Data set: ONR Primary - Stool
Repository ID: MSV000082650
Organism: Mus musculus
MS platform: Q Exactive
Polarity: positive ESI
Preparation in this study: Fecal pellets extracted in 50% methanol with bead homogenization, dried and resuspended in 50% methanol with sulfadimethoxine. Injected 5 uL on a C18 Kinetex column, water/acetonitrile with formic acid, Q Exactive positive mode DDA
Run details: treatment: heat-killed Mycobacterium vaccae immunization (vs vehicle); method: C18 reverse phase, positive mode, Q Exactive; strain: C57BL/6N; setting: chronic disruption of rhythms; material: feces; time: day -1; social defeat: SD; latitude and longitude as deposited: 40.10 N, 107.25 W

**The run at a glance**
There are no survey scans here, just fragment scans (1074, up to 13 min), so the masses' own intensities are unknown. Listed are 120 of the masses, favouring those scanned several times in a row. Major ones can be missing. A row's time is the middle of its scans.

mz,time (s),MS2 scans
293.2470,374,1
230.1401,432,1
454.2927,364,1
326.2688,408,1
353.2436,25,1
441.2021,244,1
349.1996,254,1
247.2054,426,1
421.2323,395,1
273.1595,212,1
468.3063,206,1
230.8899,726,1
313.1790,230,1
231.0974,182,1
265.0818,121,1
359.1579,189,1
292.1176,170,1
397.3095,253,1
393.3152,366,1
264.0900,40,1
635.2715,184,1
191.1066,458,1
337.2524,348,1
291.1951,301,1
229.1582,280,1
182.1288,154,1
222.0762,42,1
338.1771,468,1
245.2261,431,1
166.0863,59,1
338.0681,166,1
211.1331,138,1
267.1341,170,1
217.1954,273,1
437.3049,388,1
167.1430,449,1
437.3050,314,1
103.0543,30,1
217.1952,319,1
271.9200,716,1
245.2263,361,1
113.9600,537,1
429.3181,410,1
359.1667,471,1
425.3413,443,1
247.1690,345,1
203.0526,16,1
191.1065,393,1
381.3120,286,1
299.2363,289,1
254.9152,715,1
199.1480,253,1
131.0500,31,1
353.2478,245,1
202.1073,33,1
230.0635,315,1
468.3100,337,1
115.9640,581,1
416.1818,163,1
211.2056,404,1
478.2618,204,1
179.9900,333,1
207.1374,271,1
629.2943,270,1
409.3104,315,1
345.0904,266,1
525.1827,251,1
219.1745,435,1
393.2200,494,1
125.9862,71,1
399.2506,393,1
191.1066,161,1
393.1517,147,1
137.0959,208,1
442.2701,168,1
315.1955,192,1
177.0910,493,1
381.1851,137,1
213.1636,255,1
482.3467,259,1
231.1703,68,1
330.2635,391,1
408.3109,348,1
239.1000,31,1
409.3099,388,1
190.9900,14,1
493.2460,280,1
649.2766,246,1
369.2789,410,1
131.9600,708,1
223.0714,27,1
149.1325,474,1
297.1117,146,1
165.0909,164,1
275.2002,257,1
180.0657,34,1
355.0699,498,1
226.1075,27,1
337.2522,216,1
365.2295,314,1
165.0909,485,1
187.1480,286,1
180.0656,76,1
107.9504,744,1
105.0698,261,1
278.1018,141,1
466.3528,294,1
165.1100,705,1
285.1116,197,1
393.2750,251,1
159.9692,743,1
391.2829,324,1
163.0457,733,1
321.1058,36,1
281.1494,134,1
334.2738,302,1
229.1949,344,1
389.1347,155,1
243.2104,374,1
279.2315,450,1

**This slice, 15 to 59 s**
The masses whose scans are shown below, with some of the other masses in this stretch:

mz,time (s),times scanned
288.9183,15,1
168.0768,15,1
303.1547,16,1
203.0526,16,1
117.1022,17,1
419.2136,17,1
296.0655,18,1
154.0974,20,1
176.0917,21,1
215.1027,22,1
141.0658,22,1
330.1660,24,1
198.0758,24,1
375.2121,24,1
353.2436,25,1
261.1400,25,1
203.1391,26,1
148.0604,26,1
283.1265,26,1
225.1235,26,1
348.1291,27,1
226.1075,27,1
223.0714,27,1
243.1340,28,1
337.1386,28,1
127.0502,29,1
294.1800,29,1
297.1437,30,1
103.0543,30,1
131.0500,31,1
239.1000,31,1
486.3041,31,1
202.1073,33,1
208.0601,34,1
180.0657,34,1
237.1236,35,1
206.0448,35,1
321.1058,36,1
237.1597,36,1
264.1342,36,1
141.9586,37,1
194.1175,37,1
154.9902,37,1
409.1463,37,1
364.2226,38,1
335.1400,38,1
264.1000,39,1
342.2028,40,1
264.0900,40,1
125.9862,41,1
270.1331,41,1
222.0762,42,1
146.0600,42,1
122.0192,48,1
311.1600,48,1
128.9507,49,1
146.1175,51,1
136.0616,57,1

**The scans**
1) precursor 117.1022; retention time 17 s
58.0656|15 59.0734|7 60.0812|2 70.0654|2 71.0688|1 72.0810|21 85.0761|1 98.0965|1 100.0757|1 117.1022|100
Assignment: Ion formula C5H13N2O+; adduct and structure open. Estimated probability 1.00.
Peak assignments:
m/z 58.0656 C3H8N+ loss of C2H5NO
m/z 60.0812 C3H10N+ loss of C2H3NO
m/z 70.0654 C4H8N+ loss of CH5NO
m/z 72.0810 C4H10N+ loss of CH3NO
m/z 100.0757 C5H10NO+ loss of NH3
m/z 117.1022 C5H13N2O+ (precursor)

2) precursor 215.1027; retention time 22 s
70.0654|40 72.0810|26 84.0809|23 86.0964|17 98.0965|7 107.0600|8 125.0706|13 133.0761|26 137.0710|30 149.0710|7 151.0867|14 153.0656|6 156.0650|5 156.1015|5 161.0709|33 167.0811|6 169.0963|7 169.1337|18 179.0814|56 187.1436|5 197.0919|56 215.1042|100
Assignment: C9H15N2O4+; most likely C9H14N2O4 as [M+H]+. No structure assigned. Estimated probability 0.97.
Peak assignments:
m/z 70.0654 C4H8N+
m/z 72.0810 C4H10N+
m/z 84.0809 C5H10N+
m/z 86.0964 C5H12N+
m/z 98.0965 C6H12N+
m/z 107.0600 C6H7N2+
m/z 125.0706 C6H9N2O+ loss of C3H6O3
m/z 133.0761 C8H9N2+
m/z 137.0710 C7H9N2O+ loss of C2H6O3
m/z 149.0710 C8H9N2O+
m/z 151.0867 C8H11N2O+ loss of CH2O2 + H2O
m/z 153.0656 C7H9N2O2+ loss of C2H6O2
m/z 156.0650 C7H10NO3+ loss of C2H5NO
m/z 156.1015 C8H14NO2+ loss of CHNO2
m/z 161.0709 C9H9N2O+ loss of 3 H2O
m/z 167.0811 C8H11N2O2+ loss of CH4O2
m/z 169.0963 C8H13N2O2+ loss of CH2O2
m/z 179.0814 C9H11N2O2+ loss of 2 H2O
m/z 197.0919 C9H13N2O3+ loss of H2O
m/z 215.1042 C9H15N2O4+ (precursor)

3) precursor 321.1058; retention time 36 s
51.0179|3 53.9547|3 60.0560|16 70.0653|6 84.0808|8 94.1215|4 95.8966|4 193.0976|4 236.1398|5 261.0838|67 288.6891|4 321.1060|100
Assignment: Ion formula probably C13H18N2NaO6+. This scan alone may not settle the call. Estimated probability 0.82.
Peak assignments:
m/z 70.0653 C4H8N+
m/z 84.0808 C5H10N+
m/z 193.0976 C10H13N2O2+
m/z 261.0838 C11H14N2NaO4+ loss of C2H4O2
m/z 321.1060 C13H18N2NaO6+ (precursor)

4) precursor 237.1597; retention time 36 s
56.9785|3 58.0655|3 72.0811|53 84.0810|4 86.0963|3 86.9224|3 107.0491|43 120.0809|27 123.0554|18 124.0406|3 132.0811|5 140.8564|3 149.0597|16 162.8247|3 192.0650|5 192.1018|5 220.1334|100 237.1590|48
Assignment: Tentatively N-(4-aminobutyl)-3-(4-hydroxyphenyl)propanimidic acid, NCCCCNC(=O)CCc1ccc(O)cc1 (C13H20N2O2, [M+H]+). Estimated probability 0.62.
Peak assignments:
m/z 72.0811 C4H10N+
m/z 84.0810 C5H10N+
m/z 107.0491 C7H7O+
m/z 120.0809 C8H10N+
m/z 123.0554 C6H7N2O+
m/z 132.0811 C9H10N+
m/z 149.0597 C9H9O2+ loss of C4H12N2
m/z 192.1018 C11H14NO2+ loss of C2H7N
m/z 220.1334 C13H18NO2+ loss of NH3
m/z 237.1590 C13H21N2O2+ (precursor)
Candidates for C13H20N2O2 [M+H]+, with the chance of each:
0.62 N-(4-aminobutyl)-3-(4-hydroxyphenyl)propanimidic acid, NCCCCNC(=O)CCc1ccc(O)cc1
0.04 N-(4-aminobutyl)-3-(2-hydroxyphenyl)propanamide, NCCCCNC(=O)CCc1ccccc1O
0.34 other

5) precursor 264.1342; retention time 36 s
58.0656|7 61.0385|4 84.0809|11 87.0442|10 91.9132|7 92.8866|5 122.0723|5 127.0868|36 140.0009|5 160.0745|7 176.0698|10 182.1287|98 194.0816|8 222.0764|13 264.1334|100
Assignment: Ion formula probably C13H18N3O3+. This ion alone may not settle the call. Estimated probability 0.55.
Peak assignments:
m/z 58.0656 C3H8N+
m/z 84.0809 C5H10N+
m/z 87.0442 C4H7O2+
m/z 127.0868 C6H11N2O+
m/z 176.0698 C10H10NO2+ loss of C3H8N2O
m/z 182.1287 C9H16N3O+ loss of C4H2O2
m/z 194.0816 C10H12NO3+ loss of C3H6N2
m/z 264.1334 C13H18N3O3+ (precursor)

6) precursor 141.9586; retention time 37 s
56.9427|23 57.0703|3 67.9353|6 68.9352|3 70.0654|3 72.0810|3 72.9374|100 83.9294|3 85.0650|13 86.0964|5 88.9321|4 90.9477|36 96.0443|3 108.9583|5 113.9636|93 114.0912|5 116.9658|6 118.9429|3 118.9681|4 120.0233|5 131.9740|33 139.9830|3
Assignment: Reads as inorganic or metal-containing ion. Estimated probability 0.80.

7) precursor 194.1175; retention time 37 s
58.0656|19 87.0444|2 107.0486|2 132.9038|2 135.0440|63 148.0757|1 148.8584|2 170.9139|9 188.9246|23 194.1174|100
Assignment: [M]+ of C11H16NO2; a weak lead is (4-carboxyphenyl)methyl-trimethylazanium, C[N+](C)(C)Cc1ccc(C(=O)O)cc1 or something close to it. Estimated probability 0.52.
Peak assignments:
m/z 58.0656 C3H8N+
m/z 135.0440 C8H7O2+ loss of C3H9N
m/z 194.1174 C11H16NO2+ (precursor)
Candidates for C11H16NO2 [M]+, with the chance of each:
0.39 (4-carboxyphenyl)methyl-trimethylazanium, C[N+](C)(C)Cc1ccc(C(=O)O)cc1
0.03 (3-carboxyphenyl)methyl-trimethylazanium, C[N+](C)(C)Cc1cccc(C(=O)O)c1
0.58 other

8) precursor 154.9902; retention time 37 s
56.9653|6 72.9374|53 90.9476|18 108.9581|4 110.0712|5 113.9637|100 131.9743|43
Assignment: Reads as inorganic or metal-containing ion. Estimated probability 0.80.

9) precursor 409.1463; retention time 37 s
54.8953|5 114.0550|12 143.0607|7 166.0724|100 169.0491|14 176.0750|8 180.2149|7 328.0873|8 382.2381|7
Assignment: Low-mass fragments fit 166.0724 C6H8N5O+, 143.0607 C9H7N2+, 114.0550 C5H8NO2+. Ranked ion formulas (unconfirmed): C16H21N6O7+, score 0.14. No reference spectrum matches.

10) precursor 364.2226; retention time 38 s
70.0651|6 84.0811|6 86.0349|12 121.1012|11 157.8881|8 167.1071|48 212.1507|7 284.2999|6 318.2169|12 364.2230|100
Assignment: Ion formula probably C19H30N3O4+. This scan alone may not settle the call. Estimated probability 0.80.
Peak assignments:
m/z 70.0651 C4H8N+
m/z 84.0811 C5H10N+
m/z 121.1012 C9H13+
m/z 167.1071 C10H15O2+
m/z 318.2169 C18H28N3O2+ loss of CH2O2
m/z 364.2230 C19H30N3O4+ (precursor)

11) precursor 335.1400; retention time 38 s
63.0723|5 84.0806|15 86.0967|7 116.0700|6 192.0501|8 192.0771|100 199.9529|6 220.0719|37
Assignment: Low-mass fragments fit 86.0967 C5H12N+, 84.0806 C5H10N+. No formula scored well. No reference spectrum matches.

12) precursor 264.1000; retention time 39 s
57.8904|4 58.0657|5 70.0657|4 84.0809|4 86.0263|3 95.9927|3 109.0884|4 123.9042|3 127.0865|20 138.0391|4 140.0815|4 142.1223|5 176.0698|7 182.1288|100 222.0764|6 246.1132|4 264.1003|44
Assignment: Low-mass fragments fit 127.0865 C6H11N2O+, 58.0657 C3H8N+. No formula scored well. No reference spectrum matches.

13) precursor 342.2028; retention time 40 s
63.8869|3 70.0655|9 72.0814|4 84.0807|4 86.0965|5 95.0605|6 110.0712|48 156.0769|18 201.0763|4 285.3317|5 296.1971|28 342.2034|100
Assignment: C16H28N3O5+; most likely C16H27N3O5 as [M+H]+. No structure assigned. Estimated probability 0.86.
Peak assignments:
m/z 70.0655 C4H8N+
m/z 72.0814 C4H10N+
m/z 84.0807 C5H10N+
m/z 86.0965 C5H12N+
m/z 95.0605 C5H7N2+
m/z 110.0712 C5H8N3+
m/z 156.0769 C6H10N3O2+
m/z 201.0763 C9H13O5+
m/z 296.1971 C15H26N3O3+ loss of CH2O2
m/z 342.2034 C16H28N3O5+ (precursor)
Candidates for C16H27N3O5 [M+H]+, with the chance of each:
0.16 O=C(CC(O)CCCCCCCO)NC(Cc1cnc[nH]1)C(=O)O (in silico)
0.84 other

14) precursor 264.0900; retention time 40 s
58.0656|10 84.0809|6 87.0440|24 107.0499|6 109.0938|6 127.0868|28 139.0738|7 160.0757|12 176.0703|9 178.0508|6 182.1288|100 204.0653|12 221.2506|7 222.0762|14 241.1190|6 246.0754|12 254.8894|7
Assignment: Low-mass fragments fit 87.0440 C4H7O2+, 84.0809 C5H10N+, 58.0656 C3H8N+. No formula scored well. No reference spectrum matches.

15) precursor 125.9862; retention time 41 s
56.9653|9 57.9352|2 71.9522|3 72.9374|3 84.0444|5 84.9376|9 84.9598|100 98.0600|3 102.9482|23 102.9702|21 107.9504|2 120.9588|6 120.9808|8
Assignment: Reads as inorganic or metal-containing ion. Estimated probability 0.80.

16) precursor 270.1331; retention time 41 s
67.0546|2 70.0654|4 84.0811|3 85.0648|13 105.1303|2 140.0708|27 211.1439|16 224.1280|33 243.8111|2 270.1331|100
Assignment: Ion formula probably C13H20NO5+. Estimated probability 0.82.
Peak assignments:
m/z 67.0546 C5H7+
m/z 70.0654 C4H8N+
m/z 84.0811 C5H10N+
m/z 85.0648 C5H9O+
m/z 140.0708 C7H10NO2+
m/z 224.1280 C12H18NO3+ loss of CH2O2
m/z 270.1331 C13H20NO5+ (precursor)

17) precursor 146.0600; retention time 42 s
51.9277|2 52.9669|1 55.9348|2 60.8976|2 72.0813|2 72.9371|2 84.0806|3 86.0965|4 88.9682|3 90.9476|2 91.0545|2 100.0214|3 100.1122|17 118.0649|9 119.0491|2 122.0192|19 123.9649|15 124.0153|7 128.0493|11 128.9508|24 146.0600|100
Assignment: Ion formula C9H8NO+; adduct and structure open.

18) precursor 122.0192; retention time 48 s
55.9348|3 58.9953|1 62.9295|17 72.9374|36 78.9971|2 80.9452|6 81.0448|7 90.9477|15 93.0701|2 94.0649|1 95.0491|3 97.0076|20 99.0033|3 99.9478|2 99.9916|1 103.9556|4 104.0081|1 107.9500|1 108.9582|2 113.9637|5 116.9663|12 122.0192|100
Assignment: No formula scored well. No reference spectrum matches.

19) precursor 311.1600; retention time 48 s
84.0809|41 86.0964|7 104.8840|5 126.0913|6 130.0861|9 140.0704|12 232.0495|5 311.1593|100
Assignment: C15H23N2O5+; most likely C15H22N2O5 as [M+H]+. No structure assigned. Estimated probability 0.84.
Peak assignments:
m/z 84.0809 C5H10N+
m/z 86.0964 C5H12N+
m/z 126.0913 C7H12NO+
m/z 130.0861 C6H12NO2+
m/z 140.0704 C7H10NO2+
m/z 311.1593 C15H23N2O5+ (precursor)

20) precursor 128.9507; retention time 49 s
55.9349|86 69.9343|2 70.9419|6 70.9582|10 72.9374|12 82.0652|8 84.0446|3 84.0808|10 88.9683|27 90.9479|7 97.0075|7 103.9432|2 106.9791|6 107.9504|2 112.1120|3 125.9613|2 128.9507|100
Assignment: Reads as inorganic or metal-containing ion. Estimated probability 0.80.

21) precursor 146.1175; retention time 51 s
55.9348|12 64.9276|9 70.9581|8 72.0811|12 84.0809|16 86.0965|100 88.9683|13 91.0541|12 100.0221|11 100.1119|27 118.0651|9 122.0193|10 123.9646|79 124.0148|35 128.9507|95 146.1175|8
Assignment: Ion formula C7H16NO2+; adduct and structure open. Some main peaks are unassigned, so the spectrum may be mixed.

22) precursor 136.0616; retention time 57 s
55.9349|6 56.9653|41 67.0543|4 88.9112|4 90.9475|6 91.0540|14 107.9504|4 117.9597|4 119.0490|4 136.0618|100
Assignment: Ion formula C5H6N5+; adduct and structure open.

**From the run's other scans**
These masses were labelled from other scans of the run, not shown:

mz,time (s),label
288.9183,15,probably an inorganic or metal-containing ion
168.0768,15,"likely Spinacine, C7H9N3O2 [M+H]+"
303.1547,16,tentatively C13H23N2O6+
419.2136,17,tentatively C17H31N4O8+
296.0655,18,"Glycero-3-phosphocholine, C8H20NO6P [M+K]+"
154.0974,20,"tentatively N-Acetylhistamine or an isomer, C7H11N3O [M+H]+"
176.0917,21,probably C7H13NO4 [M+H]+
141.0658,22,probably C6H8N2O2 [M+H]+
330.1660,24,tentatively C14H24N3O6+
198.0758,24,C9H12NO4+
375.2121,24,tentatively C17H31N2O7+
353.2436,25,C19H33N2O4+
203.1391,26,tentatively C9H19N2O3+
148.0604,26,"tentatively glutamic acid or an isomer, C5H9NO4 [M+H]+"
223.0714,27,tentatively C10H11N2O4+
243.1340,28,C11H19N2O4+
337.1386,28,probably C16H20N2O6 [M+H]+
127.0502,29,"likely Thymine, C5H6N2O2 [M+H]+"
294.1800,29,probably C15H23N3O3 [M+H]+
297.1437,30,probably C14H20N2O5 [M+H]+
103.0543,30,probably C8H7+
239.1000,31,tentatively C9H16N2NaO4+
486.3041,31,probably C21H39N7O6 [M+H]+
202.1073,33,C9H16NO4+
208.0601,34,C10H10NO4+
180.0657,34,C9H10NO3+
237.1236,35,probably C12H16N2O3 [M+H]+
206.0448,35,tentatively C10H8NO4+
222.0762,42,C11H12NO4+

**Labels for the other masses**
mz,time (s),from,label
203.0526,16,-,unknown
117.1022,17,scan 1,C5H13N2O+
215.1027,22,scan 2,probably C9H14N2O4 [M+H]+
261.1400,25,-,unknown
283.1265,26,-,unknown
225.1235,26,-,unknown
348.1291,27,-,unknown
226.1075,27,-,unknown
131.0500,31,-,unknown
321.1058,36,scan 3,tentatively C13H18N2NaO6+
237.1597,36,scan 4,"tentatively N-(4-aminobutyl)-3-(4-hydroxyphenyl)propanimidic acid, C13H20N2O2 [M+H]+"
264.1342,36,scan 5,tentatively C13H18N3O3+
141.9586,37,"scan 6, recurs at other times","probably an inorganic or metal-containing ion (perhaps background, or a peak's tail)"
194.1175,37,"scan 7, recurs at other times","tentatively (4-carboxyphenyl)methyl-trimethylazanium or an isomer, C11H16NO2 [M]+, usually a lab contaminant (perhaps background, or a peak's tail)"
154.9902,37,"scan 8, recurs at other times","probably an inorganic or metal-containing ion (perhaps background, or a peak's tail)"
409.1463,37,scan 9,unknown
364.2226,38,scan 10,tentatively C19H30N3O4+
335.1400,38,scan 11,unknown
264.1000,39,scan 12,unknown
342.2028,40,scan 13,probably C16H27N3O5 [M+H]+
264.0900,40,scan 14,unknown
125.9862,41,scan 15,probably an inorganic or metal-containing ion
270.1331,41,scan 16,tentatively C13H20NO5+
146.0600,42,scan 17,probably C9H8NO+
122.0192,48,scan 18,unknown
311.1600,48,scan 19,probably C15H22N2O5 [M+H]+
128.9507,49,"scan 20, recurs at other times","probably an inorganic or metal-containing ion (perhaps background, or a peak's tail)"
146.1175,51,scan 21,probably C7H16NO2+ (the spectrum may be mixed)
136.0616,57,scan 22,probably C5H6N5+